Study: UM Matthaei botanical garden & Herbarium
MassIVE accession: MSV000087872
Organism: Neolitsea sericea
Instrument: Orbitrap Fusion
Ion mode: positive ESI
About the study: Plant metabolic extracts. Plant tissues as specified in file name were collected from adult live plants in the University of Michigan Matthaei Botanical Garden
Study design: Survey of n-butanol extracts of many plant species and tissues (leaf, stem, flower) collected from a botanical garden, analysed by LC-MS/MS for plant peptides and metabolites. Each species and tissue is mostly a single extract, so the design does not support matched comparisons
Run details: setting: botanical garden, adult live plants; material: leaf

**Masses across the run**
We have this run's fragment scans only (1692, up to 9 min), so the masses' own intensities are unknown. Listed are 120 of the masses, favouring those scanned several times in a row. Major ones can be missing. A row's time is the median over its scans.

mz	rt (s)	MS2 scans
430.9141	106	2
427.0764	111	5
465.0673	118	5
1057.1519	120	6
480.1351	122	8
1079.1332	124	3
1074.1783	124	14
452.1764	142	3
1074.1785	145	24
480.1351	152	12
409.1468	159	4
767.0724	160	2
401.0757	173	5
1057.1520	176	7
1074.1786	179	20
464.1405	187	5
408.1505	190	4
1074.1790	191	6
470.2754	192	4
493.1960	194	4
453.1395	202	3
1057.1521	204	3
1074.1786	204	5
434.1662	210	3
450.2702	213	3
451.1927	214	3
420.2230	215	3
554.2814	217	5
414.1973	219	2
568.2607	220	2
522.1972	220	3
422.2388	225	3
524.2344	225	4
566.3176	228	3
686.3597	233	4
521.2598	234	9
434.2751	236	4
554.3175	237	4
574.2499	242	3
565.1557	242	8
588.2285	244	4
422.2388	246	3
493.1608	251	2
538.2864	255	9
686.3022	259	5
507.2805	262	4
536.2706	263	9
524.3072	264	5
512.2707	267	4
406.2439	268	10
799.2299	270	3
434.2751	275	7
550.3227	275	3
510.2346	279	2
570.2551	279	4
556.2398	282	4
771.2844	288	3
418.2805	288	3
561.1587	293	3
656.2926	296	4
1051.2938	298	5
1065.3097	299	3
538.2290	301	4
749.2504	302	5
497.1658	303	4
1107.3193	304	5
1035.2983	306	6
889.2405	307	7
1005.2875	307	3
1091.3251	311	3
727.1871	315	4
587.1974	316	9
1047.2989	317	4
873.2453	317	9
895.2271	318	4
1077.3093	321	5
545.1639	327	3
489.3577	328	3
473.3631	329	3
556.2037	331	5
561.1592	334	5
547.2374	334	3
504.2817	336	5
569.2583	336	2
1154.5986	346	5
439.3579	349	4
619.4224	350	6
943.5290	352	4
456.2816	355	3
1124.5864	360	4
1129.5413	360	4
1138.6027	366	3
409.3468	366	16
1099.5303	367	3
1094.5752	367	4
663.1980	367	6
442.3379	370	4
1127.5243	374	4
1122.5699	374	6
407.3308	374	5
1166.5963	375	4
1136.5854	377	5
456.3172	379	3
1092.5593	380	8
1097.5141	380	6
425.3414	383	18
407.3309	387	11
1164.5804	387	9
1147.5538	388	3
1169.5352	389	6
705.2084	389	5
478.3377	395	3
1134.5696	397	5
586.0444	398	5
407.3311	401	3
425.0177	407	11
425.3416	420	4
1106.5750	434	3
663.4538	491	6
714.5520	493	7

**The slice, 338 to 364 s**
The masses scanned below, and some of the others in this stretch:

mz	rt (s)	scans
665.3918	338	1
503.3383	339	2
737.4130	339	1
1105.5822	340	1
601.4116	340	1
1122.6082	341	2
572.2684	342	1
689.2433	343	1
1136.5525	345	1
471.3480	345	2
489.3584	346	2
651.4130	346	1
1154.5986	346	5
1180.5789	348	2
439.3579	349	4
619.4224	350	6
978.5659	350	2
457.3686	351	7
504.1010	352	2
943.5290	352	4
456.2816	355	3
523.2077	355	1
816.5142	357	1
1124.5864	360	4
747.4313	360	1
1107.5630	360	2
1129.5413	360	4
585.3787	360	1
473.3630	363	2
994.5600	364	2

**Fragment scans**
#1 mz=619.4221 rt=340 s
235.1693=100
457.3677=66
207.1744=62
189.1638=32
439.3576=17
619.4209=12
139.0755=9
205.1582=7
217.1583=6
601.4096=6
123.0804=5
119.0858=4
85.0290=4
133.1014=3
Precursor loses C6H12O6 to 439.3576. Peaks explained: 457.3677 C30H49O3+, 235.1693 C15H23O2+, 207.1744 C14H23O+. Tentative composition C36H59O8+.

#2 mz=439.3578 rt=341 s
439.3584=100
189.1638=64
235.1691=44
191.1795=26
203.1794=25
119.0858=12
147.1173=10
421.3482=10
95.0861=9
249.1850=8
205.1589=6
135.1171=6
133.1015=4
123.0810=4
Peaks explained: 235.1691 C15H23O2+, 189.1638 C14H21+. The ion is C30H47O2+.

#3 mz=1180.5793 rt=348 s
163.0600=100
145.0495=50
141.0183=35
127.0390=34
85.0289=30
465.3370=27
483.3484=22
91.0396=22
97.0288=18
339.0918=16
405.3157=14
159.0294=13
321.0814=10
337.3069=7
Assigned product ions: 163.0600 C6H11O5+, 145.0495 C6H9O4+. C55H90NO26+; most likely C55H86O26 as [M+NH4]+. No structure assigned.

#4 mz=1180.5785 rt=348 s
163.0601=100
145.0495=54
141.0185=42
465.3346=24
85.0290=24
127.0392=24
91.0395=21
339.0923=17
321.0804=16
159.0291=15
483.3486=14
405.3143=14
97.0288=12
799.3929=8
Assigned product ions: 163.0601 C6H11O5+, 145.0495 C6H9O4+, 141.0185 C6H5O4+. C55H90NO26+; most likely C55H86O26 as [M+NH4]+. No structure assigned.

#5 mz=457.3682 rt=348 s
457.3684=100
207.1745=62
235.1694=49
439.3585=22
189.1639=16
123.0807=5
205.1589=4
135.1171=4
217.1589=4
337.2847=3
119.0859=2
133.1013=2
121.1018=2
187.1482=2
Assigned ions: 439.3585 C30H47O2+, 235.1694 C15H23O2+, 207.1745 C14H23O+. The ion is C30H49O3+.

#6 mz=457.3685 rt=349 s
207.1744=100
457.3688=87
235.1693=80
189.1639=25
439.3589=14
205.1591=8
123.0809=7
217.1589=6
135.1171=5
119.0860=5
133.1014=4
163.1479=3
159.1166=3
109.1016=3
Fragment formulas: 235.1693 C15H23O2+, 207.1744 C14H23O+, 189.1639 C14H21+. The ion is C30H49O3+.

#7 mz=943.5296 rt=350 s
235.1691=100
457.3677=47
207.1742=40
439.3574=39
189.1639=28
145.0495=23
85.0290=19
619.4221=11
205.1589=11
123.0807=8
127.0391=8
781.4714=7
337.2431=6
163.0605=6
Precursor loses C12H20O10 to 619.4221. C48H79O18+; most likely C48H78O18 as [M+H]+. No structure assigned.

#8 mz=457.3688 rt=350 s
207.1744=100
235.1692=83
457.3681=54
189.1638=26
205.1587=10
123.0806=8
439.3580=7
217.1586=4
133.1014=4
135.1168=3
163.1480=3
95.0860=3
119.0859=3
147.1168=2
Fragments: 235.1692 C15H23O2+, 207.1744 C14H23O+, 189.1638 C14H21+. The ion is C30H49O3+.

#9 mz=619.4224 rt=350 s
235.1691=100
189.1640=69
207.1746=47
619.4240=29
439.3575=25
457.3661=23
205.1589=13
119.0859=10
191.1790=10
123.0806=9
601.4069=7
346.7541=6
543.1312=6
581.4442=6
Fragments: 235.1691 C15H23O2+, 207.1746 C14H23O+, 189.1640 C14H21+. Tentative composition C36H59O8+.

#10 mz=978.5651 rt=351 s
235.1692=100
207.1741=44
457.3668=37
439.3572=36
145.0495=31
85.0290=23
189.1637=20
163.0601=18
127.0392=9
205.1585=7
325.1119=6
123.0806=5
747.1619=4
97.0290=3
C48H84NO19+; most likely C48H80O19 as [M+NH4]+. No structure assigned. This scan alone may not settle the call.

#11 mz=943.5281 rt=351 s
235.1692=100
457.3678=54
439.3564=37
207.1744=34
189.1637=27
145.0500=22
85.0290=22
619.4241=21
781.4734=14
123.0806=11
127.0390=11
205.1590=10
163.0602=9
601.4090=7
Elutes with scan 10, and together they fit one molecule, C48H80O19, as [M+NH4]+ there and [M+H-H2O]+ here. The ion is then C48H79O18+.

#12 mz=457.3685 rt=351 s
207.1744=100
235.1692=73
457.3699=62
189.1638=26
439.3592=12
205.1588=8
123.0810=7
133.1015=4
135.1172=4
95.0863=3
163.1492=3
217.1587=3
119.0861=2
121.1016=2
Assigned product ions: 235.1692 C15H23O2+, 207.1744 C14H23O+. The ion is C30H49O3+.

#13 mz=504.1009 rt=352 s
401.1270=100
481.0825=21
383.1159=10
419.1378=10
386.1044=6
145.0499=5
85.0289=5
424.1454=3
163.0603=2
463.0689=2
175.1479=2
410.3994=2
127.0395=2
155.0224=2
Fragments with one fitting formula: 145.0499 C6H9O4+.

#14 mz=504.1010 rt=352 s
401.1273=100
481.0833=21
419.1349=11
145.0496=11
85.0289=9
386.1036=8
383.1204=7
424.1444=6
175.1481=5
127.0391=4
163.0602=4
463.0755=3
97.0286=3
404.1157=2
Fragments with one fitting formula: 145.0496 C6H9O4+, 85.0289 C4H5O2+.

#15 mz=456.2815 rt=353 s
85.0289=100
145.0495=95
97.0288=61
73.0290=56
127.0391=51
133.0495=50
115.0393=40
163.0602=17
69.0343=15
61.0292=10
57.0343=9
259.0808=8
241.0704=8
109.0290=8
Fragments: 145.0495 C6H9O4+, 133.0495 C5H9O4+, 127.0391 C6H7O3+, 97.0288 C5H5O2+, 85.0289 C4H5O2+, 73.0290 C3H5O2+. Tentatively CCCCCCCCOC1OC(COC2OC(C)C(O)C(O)C2O)C(O)C(O)C1O or a related isomer (C20H38O10, [M+NH4]+).

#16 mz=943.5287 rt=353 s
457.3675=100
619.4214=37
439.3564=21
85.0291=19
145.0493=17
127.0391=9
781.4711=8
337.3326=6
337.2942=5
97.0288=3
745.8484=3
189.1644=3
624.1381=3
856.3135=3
Comes out with scan 10, and the two masses fit one molecule, C48H80O19, as [M+NH4]+ there and [M+H-H2O]+ here. So this ion is probably C48H79O18+.

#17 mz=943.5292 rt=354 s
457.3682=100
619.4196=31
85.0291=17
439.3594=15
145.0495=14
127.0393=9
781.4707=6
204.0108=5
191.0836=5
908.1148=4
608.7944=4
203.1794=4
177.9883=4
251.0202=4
Elutes with scan 10, and together they fit one molecule, C48H80O19, as [M+NH4]+ there and [M+H-H2O]+ here. So this ion is probably C48H79O18+.

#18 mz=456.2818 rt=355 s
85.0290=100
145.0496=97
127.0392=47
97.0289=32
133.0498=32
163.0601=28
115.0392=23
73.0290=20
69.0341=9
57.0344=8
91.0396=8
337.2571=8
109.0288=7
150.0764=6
Assigned product ions: 163.0601 C6H11O5+, 145.0496 C6H9O4+, 133.0498 C5H9O4+, 127.0392 C6H7O3+, 97.0289 C5H5O2+, 85.0290 C4H5O2+. Tentatively CCCCCCCCOC1OC(COC2OC(C)C(O)C(O)C2O)C(O)C(O)C1O or a related isomer (C20H38O10, [M+NH4]+).

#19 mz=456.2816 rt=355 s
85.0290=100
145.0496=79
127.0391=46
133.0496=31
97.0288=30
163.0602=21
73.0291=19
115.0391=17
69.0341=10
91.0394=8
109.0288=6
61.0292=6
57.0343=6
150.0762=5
Peaks explained: 145.0496 C6H9O4+, 133.0496 C5H9O4+, 127.0391 C6H7O3+, 85.0290 C4H5O2+. Tentatively CCCCCCCCOC1OC(COC2OC(C)C(O)C(O)C2O)C(O)C(O)C1O or a related isomer (C20H38O10, [M+NH4]+).

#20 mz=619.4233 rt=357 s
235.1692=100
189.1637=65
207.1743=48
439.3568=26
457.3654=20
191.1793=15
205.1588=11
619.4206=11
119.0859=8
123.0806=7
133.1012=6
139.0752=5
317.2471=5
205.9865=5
Assigned ions: 439.3568 C30H47O2+, 235.1692 C15H23O2+, 207.1743 C14H23O+, 189.1637 C14H21+. Tentative composition C36H59O8+.

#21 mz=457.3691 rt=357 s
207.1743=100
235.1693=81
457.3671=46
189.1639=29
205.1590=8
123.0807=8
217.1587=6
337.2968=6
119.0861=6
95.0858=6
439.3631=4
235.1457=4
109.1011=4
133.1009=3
Fragment formulas: 235.1693 C15H23O2+, 217.1587 C15H21O+, 207.1743 C14H23O+, 205.1590 C14H21O+, 189.1639 C14H21+, 123.0807 C8H11O+. C30H49O3+; most likely C30H48O3 as [M+H]+. No structure assigned.
Possible structures for C30H48O3 [M+H]+ (probability): 6% Glycyrrhetol, CC1(CO)CCC2(C)CCC3(C)C(=CC(=O)C4C5(C)CCC(O)C(C)(C)C5CCC43C)C2C1; 4% Oleanolic acid, CC1(C)CCC2(C(=O)O)CCC3(C)C(=CCC4C5(C)CCC(O)C(C)(C)C5CCC43C)C2C1; 3% 16-Deoxysaikogenin F, CC1(C)CCC23CCC4(C)C5(C)CCC6C(C)(CO)C(O)CCC6(C)C5C=CC4(OC2)C3C1; 87% something else

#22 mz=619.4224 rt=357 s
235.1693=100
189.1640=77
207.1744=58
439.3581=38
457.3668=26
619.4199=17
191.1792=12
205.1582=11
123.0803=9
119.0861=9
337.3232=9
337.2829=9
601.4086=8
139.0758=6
Precursor loses C6H12O6 to 439.3581. Peaks explained: 457.3668 C30H49O3+, 439.3581 C30H47O2+, 235.1693 C15H23O2+, 207.1744 C14H23O+, 191.1792 C14H23+, 189.1640 C14H21+. Tentative composition C36H59O8+.

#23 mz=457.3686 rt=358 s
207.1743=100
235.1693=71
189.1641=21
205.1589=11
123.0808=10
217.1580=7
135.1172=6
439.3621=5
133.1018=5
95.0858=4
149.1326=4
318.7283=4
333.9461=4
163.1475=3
Fragments with one fitting formula: 135.1172 C10H15+, 133.1018 C10H13+, 123.0808 C8H11O+. Candidate ion formulas, none certain: C30H49O3+ 0.82.

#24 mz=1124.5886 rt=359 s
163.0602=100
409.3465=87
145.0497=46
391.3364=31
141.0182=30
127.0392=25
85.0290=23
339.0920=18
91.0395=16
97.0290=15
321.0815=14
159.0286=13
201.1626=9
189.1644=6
Fragments: 409.3465 C29H45O+, 391.3364 C29H43+, 163.0602 C6H11O5+, 145.0497 C6H9O4+, 141.0182 C6H5O4+, 127.0392 C6H7O3+. Tentatively Camellioside E, CC1(C)CCC2(O)C(O)CC3(C)C(=CCC4C5(C)CCC(OC6OC(C(=O)O)C(O)C(OC7OC(CO)C(O)C(O)C7OC7OC(CO)C(O)C(O)C7O)C6OC6OC(CO)C(O)C(O)C6O)C(C)(C)C5CCC43C)C2C1 or a related isomer (C53H86O24, [M+NH4]+).
Possible structures for C53H86O24 [M+NH4]+ (probability): 8% Camellioside E, CC1(C)CCC2(O)C(O)CC3(C)C(=CCC4C5(C)CCC(OC6OC(C(=O)O)C(O)C(OC7OC(CO)C(O)C(O)C7OC7OC(CO)C(O)C(O)C7O)C6OC6OC(CO)C(O)C(O)C6O)C(C)(C)C5CCC43C)C2C1; 5% CC1(C)CC2C3=CCC4C5(C)CCC(OC6OC(C(=O)O)C(O)C(O)C6OC6OC(CO)C(O)C(O)C6OC6OC(CO)C(O)C(O)C6O)C(C)(CO)C5CCC4(C)C3(C)CCC2(C)C(OC2OCC(O)C(O)C2O)C1O; 3% Soyasaponin A2, CC1(C)CC2C3=CCC4C5(C)CCC(OC6OC(C(=O)O)C(O)C(O)C6OC6OC(CO)C(O)C(O)C6O)C(C)(CO)C5CCC4(C)C3(C)CCC2(C)C(OC2OCC(O)C(OC3OC(CO)C(O)C(O)C3O)C2O)C1O; 84% something else

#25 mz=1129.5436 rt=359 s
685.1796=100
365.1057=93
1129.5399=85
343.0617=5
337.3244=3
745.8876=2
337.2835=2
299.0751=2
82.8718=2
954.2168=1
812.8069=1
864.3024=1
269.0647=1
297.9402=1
Appears at about the same time as scan 24, and together they fit one molecule, C53H86O24, as [M+NH4]+ there and [M+Na]+ here. So this ion is probably C53H86NaO24+.

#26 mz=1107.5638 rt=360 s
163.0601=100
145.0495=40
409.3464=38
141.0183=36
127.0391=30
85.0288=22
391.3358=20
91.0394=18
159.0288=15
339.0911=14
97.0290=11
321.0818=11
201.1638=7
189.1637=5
Comes out with scan 24, and the two masses fit one molecule, C53H86O24, as [M+NH4]+ there and [M+H]+ here. Going by this scan only: Fragments with one fitting formula: 163.0601 C6H11O5+, 145.0495 C6H9O4+, 141.0183 C6H5O4+, 127.0391 C6H7O3+, 85.0288 C4H5O2+. Possible markers: 163.0601 (hexose oxonium).

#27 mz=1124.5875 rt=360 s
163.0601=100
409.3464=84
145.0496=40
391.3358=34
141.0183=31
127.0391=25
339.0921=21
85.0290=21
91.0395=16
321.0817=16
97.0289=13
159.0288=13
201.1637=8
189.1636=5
Fragment formulas: 409.3464 C29H45O+, 163.0601 C6H11O5+. Tentatively Camellioside E, CC1(C)CCC2(O)C(O)CC3(C)C(=CCC4C5(C)CCC(OC6OC(C(=O)O)C(O)C(OC7OC(CO)C(O)C(O)C7OC7OC(CO)C(O)C(O)C7O)C6OC6OC(CO)C(O)C(O)C6O)C(C)(C)C5CCC43C)C2C1 or a related isomer (C53H86O24, [M+NH4]+).
Possible structures for C53H86O24 [M+NH4]+ (probability): 8% Camellioside E, CC1(C)CCC2(O)C(O)CC3(C)C(=CCC4C5(C)CCC(OC6OC(C(=O)O)C(O)C(OC7OC(CO)C(O)C(O)C7OC7OC(CO)C(O)C(O)C7O)C6OC6OC(CO)C(O)C(O)C6O)C(C)(C)C5CCC43C)C2C1; 5% CC1(C)CC2C3=CCC4C5(C)CCC(OC6OC(C(=O)O)C(O)C(O)C6OC6OC(CO)C(O)C(O)C6OC6OC(CO)C(O)C(O)C6O)C(C)(CO)C5CCC4(C)C3(C)CCC2(C)C(OC2OCC(O)C(O)C2O)C1O; 3% Soyasaponin A2, CC1(C)CC2C3=CCC4C5(C)CCC(OC6OC(C(=O)O)C(O)C(O)C6OC6OC(CO)C(O)C(O)C6O)C(C)(CO)C5CCC4(C)C3(C)CCC2(C)C(OC2OCC(O)C(OC3OC(CO)C(O)C(O)C3O)C2O)C1O; 84% something else

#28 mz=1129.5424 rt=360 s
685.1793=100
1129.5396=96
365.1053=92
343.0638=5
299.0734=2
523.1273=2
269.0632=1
Comes out with scan 24, and together they fit one molecule, C53H86O24, as [M+NH4]+ there and [M+Na]+ here. The ion is then C53H86NaO24+.

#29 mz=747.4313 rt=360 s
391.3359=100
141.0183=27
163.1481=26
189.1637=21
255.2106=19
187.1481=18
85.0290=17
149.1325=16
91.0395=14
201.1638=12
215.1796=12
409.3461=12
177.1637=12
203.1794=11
Peaks explained: 391.3359 C29H43+, 163.1481 C12H19+, 141.0183 C6H5O4+. The ion is C41H63O12+.

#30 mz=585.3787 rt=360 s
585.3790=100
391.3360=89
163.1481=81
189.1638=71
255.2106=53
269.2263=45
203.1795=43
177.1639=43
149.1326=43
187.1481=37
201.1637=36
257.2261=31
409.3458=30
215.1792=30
The ion is C35H53O7+.

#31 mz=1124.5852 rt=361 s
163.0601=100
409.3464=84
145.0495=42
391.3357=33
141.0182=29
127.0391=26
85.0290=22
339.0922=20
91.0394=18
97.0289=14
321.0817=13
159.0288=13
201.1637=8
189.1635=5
Assigned ions: 409.3464 C29H45O+, 163.0601 C6H11O5+, 145.0495 C6H9O4+. Tentatively Camellioside E, CC1(C)CCC2(O)C(O)CC3(C)C(=CCC4C5(C)CCC(OC6OC(C(=O)O)C(O)C(OC7OC(CO)C(O)C(O)C7OC7OC(CO)C(O)C(O)C7O)C6OC6OC(CO)C(O)C(O)C6O)C(C)(C)C5CCC43C)C2C1 or a related isomer (C53H86O24, [M+NH4]+).
Possible structures for C53H86O24 [M+NH4]+ (probability): 8% Camellioside E, CC1(C)CCC2(O)C(O)CC3(C)C(=CCC4C5(C)CCC(OC6OC(C(=O)O)C(O)C(OC7OC(CO)C(O)C(O)C7OC7OC(CO)C(O)C(O)C7O)C6OC6OC(CO)C(O)C(O)C6O)C(C)(C)C5CCC43C)C2C1; 5% CC1(C)CC2C3=CCC4C5(C)CCC(OC6OC(C(=O)O)C(O)C(O)C6OC6OC(CO)C(O)C(O)C6OC6OC(CO)C(O)C(O)C6O)C(C)(CO)C5CCC4(C)C3(C)CCC2(C)C(OC2OCC(O)C(O)C2O)C1O; 3% Soyasaponin A2, CC1(C)CC2C3=CCC4C5(C)CCC(OC6OC(C(=O)O)C(O)C(O)C6OC6OC(CO)C(O)C(O)C6O)C(C)(CO)C5CCC4(C)C3(C)CCC2(C)C(OC2OCC(O)C(OC3OC(CO)C(O)C(O)C3O)C2O)C1O; 84% something else

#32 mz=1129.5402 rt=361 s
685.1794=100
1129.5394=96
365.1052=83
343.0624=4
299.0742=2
Elutes with scan 24, and together they fit one molecule, C53H86O24, as [M+NH4]+ there and [M+Na]+ here. The ion is then C53H86NaO24+.

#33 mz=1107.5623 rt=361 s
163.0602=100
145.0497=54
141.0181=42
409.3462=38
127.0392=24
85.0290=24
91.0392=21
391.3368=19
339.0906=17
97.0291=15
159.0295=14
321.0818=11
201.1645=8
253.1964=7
Appears at about the same time as scan 24, and the two masses fit one molecule, C53H86O24, as [M+NH4]+ there and [M+H]+ here. Without that clue: Tentatively CC1(C)CCC2(C(=O)OC3OC(COC4OCC(O)C(O)C4O)C(O)C(OC4OC(CO)C(O)C(O)C4O)C3OC3OC(CO)C(O)C(O)C3O)CCC3(C)C(=CCC4C5(C)CC(O)C(O)C(C)(CO)C5CCC43C)C2C1 or a related isomer (C53H86O24, [M+H]+). This scan alone may not settle the call.

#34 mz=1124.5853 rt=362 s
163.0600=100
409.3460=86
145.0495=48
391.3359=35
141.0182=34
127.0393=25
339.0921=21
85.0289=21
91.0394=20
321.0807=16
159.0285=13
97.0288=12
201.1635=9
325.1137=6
Assigned product ions: 409.3460 C29H45O+, 391.3359 C29H43+, 163.0600 C6H11O5+, 145.0495 C6H9O4+. Tentatively Camellioside E, CC1(C)CCC2(O)C(O)CC3(C)C(=CCC4C5(C)CCC(OC6OC(C(=O)O)C(O)C(OC7OC(CO)C(O)C(O)C7OC7OC(CO)C(O)C(O)C7O)C6OC6OC(CO)C(O)C(O)C6O)C(C)(C)C5CCC43C)C2C1 or a related isomer (C53H86O24, [M+NH4]+).
Possible structures for C53H86O24 [M+NH4]+ (probability): 8% Camellioside E, CC1(C)CCC2(O)C(O)CC3(C)C(=CCC4C5(C)CCC(OC6OC(C(=O)O)C(O)C(OC7OC(CO)C(O)C(O)C7OC7OC(CO)C(O)C(O)C7O)C6OC6OC(CO)C(O)C(O)C6O)C(C)(C)C5CCC43C)C2C1; 5% CC1(C)CC2C3=CCC4C5(C)CCC(OC6OC(C(=O)O)C(O)C(O)C6OC6OC(CO)C(O)C(O)C6OC6OC(CO)C(O)C(O)C6O)C(C)(CO)C5CCC4(C)C3(C)CCC2(C)C(OC2OCC(O)C(O)C2O)C1O; 3% Soyasaponin A2, CC1(C)CC2C3=CCC4C5(C)CCC(OC6OC(C(=O)O)C(O)C(O)C6OC6OC(CO)C(O)C(O)C6O)C(C)(CO)C5CCC4(C)C3(C)CCC2(C)C(OC2OCC(O)C(OC3OC(CO)C(O)C(O)C3O)C2O)C1O; 84% something else

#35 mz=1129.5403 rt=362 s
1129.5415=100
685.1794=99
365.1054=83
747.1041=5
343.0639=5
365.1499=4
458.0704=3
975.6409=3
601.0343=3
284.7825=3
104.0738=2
Appears at about the same time as scan 24, and the two masses fit one molecule, C53H86O24, as [M+NH4]+ there and [M+Na]+ here. So this ion is probably C53H86NaO24+.

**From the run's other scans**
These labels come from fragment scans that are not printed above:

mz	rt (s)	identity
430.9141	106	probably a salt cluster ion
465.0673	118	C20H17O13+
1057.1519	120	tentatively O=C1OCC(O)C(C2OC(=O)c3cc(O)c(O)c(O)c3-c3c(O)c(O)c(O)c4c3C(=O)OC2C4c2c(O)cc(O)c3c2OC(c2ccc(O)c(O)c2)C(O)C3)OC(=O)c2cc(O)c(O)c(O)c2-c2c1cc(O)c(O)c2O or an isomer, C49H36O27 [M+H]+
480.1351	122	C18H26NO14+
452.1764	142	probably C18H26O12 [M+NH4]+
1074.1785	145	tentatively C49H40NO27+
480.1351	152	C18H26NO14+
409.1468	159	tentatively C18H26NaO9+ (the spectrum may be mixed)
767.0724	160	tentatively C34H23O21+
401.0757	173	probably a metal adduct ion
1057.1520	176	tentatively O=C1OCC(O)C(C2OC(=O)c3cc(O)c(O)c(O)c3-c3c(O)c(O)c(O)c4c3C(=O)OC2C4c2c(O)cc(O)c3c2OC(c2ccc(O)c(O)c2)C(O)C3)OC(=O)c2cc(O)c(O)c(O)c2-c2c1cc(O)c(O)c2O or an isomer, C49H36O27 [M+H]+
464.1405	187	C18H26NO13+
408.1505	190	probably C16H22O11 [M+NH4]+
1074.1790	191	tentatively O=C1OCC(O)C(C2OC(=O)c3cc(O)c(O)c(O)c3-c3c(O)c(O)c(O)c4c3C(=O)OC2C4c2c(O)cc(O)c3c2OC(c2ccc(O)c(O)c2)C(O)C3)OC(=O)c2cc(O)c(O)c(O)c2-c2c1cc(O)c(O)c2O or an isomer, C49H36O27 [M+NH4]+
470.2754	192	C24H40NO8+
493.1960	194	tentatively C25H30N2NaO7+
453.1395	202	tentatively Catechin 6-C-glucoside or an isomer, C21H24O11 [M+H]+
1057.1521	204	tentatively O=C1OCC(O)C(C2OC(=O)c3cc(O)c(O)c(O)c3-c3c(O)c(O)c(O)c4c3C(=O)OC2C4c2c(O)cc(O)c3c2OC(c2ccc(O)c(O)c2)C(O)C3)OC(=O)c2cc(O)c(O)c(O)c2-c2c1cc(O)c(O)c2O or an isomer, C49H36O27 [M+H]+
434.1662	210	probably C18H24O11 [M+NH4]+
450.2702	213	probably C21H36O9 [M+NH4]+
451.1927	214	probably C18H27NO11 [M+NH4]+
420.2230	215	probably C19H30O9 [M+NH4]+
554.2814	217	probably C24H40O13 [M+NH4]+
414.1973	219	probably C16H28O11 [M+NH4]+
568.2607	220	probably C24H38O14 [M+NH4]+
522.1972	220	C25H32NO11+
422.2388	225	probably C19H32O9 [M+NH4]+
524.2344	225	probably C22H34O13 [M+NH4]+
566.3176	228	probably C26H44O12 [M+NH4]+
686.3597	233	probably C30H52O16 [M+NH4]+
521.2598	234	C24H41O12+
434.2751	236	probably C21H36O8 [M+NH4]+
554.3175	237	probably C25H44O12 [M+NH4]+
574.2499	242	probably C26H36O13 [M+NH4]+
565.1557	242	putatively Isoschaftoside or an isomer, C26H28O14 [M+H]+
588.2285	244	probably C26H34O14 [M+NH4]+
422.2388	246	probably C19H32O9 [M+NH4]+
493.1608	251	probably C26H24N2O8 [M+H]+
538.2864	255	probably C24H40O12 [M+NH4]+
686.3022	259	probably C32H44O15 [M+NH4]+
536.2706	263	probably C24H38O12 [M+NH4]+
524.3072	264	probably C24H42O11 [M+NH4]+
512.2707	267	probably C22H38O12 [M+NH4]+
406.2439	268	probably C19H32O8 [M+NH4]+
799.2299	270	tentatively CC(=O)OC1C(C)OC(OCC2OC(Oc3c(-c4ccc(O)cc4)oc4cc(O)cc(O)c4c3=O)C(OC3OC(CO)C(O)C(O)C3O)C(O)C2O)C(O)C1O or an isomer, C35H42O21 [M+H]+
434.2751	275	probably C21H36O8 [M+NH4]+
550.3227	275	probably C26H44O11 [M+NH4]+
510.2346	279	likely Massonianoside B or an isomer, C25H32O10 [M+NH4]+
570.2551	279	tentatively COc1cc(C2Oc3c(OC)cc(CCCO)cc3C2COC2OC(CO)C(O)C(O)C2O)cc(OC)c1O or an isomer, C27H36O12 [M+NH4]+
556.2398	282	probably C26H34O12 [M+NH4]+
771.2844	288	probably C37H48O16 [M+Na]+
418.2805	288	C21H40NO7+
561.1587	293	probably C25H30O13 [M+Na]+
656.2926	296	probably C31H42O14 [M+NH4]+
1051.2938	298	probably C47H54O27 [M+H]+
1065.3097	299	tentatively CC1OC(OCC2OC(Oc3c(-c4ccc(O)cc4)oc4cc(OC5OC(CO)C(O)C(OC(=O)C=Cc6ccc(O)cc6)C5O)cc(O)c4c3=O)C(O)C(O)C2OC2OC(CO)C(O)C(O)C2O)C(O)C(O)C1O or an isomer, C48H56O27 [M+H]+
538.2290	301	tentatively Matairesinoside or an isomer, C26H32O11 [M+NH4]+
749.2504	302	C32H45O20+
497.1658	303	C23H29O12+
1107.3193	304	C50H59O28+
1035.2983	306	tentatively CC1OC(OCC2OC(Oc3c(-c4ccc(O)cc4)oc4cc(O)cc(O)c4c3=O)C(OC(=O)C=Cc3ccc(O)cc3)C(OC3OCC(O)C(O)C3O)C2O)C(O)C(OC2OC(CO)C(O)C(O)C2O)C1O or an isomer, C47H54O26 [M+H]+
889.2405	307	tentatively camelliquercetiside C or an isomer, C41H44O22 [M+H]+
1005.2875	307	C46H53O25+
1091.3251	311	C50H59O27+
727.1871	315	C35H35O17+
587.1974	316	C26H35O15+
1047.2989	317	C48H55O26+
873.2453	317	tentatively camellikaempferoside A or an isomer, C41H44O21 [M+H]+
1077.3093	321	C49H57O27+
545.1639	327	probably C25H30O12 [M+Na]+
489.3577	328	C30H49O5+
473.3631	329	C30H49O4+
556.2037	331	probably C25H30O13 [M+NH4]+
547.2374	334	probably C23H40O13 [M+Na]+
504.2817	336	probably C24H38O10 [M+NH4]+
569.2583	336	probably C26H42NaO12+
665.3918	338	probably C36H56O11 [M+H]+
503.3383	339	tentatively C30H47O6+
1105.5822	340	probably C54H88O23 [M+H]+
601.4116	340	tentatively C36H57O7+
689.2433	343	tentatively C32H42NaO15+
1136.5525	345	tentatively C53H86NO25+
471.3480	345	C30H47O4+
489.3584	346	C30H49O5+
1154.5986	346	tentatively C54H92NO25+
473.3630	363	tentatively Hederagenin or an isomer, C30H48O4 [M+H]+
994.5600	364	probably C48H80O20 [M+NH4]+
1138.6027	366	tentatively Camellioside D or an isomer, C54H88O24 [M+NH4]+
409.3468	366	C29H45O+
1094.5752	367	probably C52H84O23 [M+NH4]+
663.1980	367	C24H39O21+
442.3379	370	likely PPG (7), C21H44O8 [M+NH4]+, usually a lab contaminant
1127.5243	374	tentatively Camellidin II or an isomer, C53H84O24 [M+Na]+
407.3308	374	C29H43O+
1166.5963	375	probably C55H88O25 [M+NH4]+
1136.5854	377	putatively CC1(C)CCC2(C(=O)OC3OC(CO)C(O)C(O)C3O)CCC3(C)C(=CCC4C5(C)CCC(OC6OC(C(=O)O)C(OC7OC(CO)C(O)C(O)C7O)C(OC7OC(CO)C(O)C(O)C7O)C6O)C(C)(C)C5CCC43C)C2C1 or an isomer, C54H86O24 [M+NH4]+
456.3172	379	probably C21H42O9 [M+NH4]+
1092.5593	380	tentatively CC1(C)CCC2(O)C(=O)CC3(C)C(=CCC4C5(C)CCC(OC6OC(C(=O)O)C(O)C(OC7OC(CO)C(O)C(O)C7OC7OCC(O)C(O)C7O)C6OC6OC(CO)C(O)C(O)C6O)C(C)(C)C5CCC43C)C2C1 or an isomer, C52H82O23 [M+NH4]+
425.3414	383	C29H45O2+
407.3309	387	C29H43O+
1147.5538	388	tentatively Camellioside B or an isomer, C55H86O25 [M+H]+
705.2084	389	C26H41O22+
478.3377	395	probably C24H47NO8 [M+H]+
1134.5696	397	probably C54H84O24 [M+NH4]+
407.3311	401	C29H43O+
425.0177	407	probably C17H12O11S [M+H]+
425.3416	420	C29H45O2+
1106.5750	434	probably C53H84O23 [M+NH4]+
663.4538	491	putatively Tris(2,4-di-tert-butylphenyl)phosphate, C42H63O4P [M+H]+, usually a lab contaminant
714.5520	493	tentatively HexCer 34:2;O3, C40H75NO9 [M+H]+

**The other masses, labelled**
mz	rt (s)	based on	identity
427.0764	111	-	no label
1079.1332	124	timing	probably [M+Na]+ of the molecule that gives 1057.1519 (C49H36O27)
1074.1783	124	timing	probably [M+NH4]+ of the molecule that gives 1057.1519 (C49H36O27)
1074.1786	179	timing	probably [M+NH4]+ of the molecule that gives 1057.1520 (C49H36O27)
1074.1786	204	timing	probably [M+NH4]+ of the molecule that gives 1057.1521 (C49H36O27)
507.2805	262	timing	probably [M+H]+ of the molecule that gives 524.3072 (C24H42O11)
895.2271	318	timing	probably [M+Na]+ of the molecule that gives 873.2453 (tentatively camellikaempferoside A or an isomer)
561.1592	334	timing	probably [M+Na]+ of the molecule that gives 556.2037 (C25H30O13)
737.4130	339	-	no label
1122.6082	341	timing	probably [M+NH4]+ of the molecule that gives 1105.5822 (C54H88O23)
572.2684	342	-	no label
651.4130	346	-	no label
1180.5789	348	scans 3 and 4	probably C55H86O26 [M+NH4]+
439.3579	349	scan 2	C30H47O2+
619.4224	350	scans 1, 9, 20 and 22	tentatively C36H59O8+
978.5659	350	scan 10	probably C48H80O19 [M+NH4]+
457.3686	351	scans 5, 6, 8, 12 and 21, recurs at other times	probably C30H48O3 [M+H]+ (perhaps background, or a peak's tail)
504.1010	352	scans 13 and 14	no label
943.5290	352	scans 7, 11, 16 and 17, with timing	probably [M+H-H2O]+ of the molecule that gives 978.5659 (C48H80O19)
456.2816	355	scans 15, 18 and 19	tentatively CCCCCCCCOC1OC(COC2OC(C)C(O)C(O)C2O)C(O)C(O)C1O or an isomer, C20H38O10 [M+NH4]+
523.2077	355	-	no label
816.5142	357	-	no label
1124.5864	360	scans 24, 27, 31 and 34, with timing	tentatively Camellioside E or an isomer, C53H86O24 [M+NH4]+, though it may just be [M+NH4]+ of the molecule that gives 1107.5630 (C53H86O24)
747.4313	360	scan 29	C41H63O12+
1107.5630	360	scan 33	tentatively CC1(C)CCC2(C(=O)OC3OC(COC4OCC(O)C(O)C4O)C(O)C(OC4OC(CO)C(O)C(O)C4O)C3OC3OC(CO)C(O)C(O)C3O)CCC3(C)C(=CCC4C5(C)CC(O)C(O)C(C)(CO)C5CCC43C)C2C1 or an isomer, C53H86O24 [M+H]+
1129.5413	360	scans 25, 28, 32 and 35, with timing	probably [M+Na]+ of the molecule that gives 1107.5630 (C53H86O24)
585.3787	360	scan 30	C35H53O7+
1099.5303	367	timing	probably [M+Na]+ of the molecule that gives 1094.5752 (C52H84O23)
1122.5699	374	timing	probably [M+NH4]+ of the molecule that gives 1127.5243 (tentatively Camellidin II or an isomer)
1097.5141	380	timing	probably [M+Na]+ of the molecule that gives 1092.5593 (C52H82O23)
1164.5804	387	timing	probably [M+NH4]+ of the molecule that gives 1147.5538 (tentatively Camellioside B or an isomer)
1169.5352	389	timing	probably [M+Na]+ of the molecule that gives 1147.5538 (tentatively Camellioside B or an isomer)
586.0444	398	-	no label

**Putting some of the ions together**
- At 120 s, 3 masses probably come from one molecule, tentatively O=C1OCC(O)C(C2OC(=O)c3cc(O)c(O)c(O)c3-c3c(O)c(O)c(O)c4c3C(=O)OC2C4c2c(O)cc(O)c3c2OC(c2ccc(O)c(O)c2)C(O)C3)OC(=O)c2cc(O)c(O)c(O)c2-c2c1cc(O)c(O)c2O or an isomer (C49H36O27): 1057.1519 [M+H]+, 1079.1332 [M+Na]+ and 1074.1783 [M+NH4]+.
- At 176 s, 2 masses probably come from one molecule, tentatively O=C1OCC(O)C(C2OC(=O)c3cc(O)c(O)c(O)c3-c3c(O)c(O)c(O)c4c3C(=O)OC2C4c2c(O)cc(O)c3c2OC(c2ccc(O)c(O)c2)C(O)C3)OC(=O)c2cc(O)c(O)c(O)c2-c2c1cc(O)c(O)c2O or an isomer (C49H36O27): 1057.1520 [M+H]+ and 1074.1786 [M+NH4]+.
- At 204 s, 2 masses probably come from one molecule, tentatively O=C1OCC(O)C(C2OC(=O)c3cc(O)c(O)c(O)c3-c3c(O)c(O)c(O)c4c3C(=O)OC2C4c2c(O)cc(O)c3c2OC(c2ccc(O)c(O)c2)C(O)C3)OC(=O)c2cc(O)c(O)c(O)c2-c2c1cc(O)c(O)c2O or an isomer (C49H36O27): 1057.1521 [M+H]+ and 1074.1786 [M+NH4]+.
- At 264 s, 2 masses probably come from one molecule, C24H42O11: 524.3072 [M+NH4]+ and 507.2805 [M+H]+.
- At 317 s, 2 masses probably come from one molecule, tentatively camellikaempferoside A or an isomer (C41H44O21): 873.2453 [M+H]+ and 895.2271 [M+Na]+.
- At 331 s, 2 masses probably come from one molecule, C25H30O13: 556.2037 [M+NH4]+ and 561.1592 [M+Na]+.
- At 340 s, 2 masses probably come from one molecule, C54H88O23: 1105.5822 [M+H]+ and 1122.6082 [M+NH4]+.
- At 350 s, 2 masses probably come from one molecule, C48H80O19: 978.5659 [M+NH4]+ and 943.5290 [M+H-H2O]+.
- At 360 s, 2 masses probably come from one molecule, tentatively CC1(C)CCC2(C(=O)OC3OC(COC4OCC(O)C(O)C4O)C(O)C(OC4OC(CO)C(O)C(O)C4O)C3OC3OC(CO)C(O)C(O)C3O)CCC3(C)C(=CCC4C5(C)CC(O)C(O)C(C)(CO)C5CCC43C)C2C1 or an isomer (C53H86O24): 1107.5630 [M+H]+ and 1129.5413 [M+Na]+.
- At 367 s, 2 masses probably come from one molecule, C52H84O23: 1094.5752 [M+NH4]+ and 1099.5303 [M+Na]+.
- At 374 s, 2 masses probably come from one molecule, tentatively Camellidin II or an isomer (C53H84O24): 1127.5243 [M+Na]+ and 1122.5699 [M+NH4]+.
- At 380 s, 2 masses probably come from one molecule, tentatively CC1(C)CCC2(O)C(=O)CC3(C)C(=CCC4C5(C)CCC(OC6OC(C(=O)O)C(O)C(OC7OC(CO)C(O)C(O)C7OC7OCC(O)C(O)C7O)C6OC6OC(CO)C(O)C(O)C6O)C(C)(C)C5CCC43C)C2C1 or an isomer (C52H82O23): 1092.5593 [M+NH4]+ and 1097.5141 [M+Na]+.
- At 388 s, 3 masses probably come from one molecule, tentatively Camellioside B or an isomer (C55H86O25): 1147.5538 [M+H]+, 1169.5352 [M+Na]+ and 1164.5804 [M+NH4]+.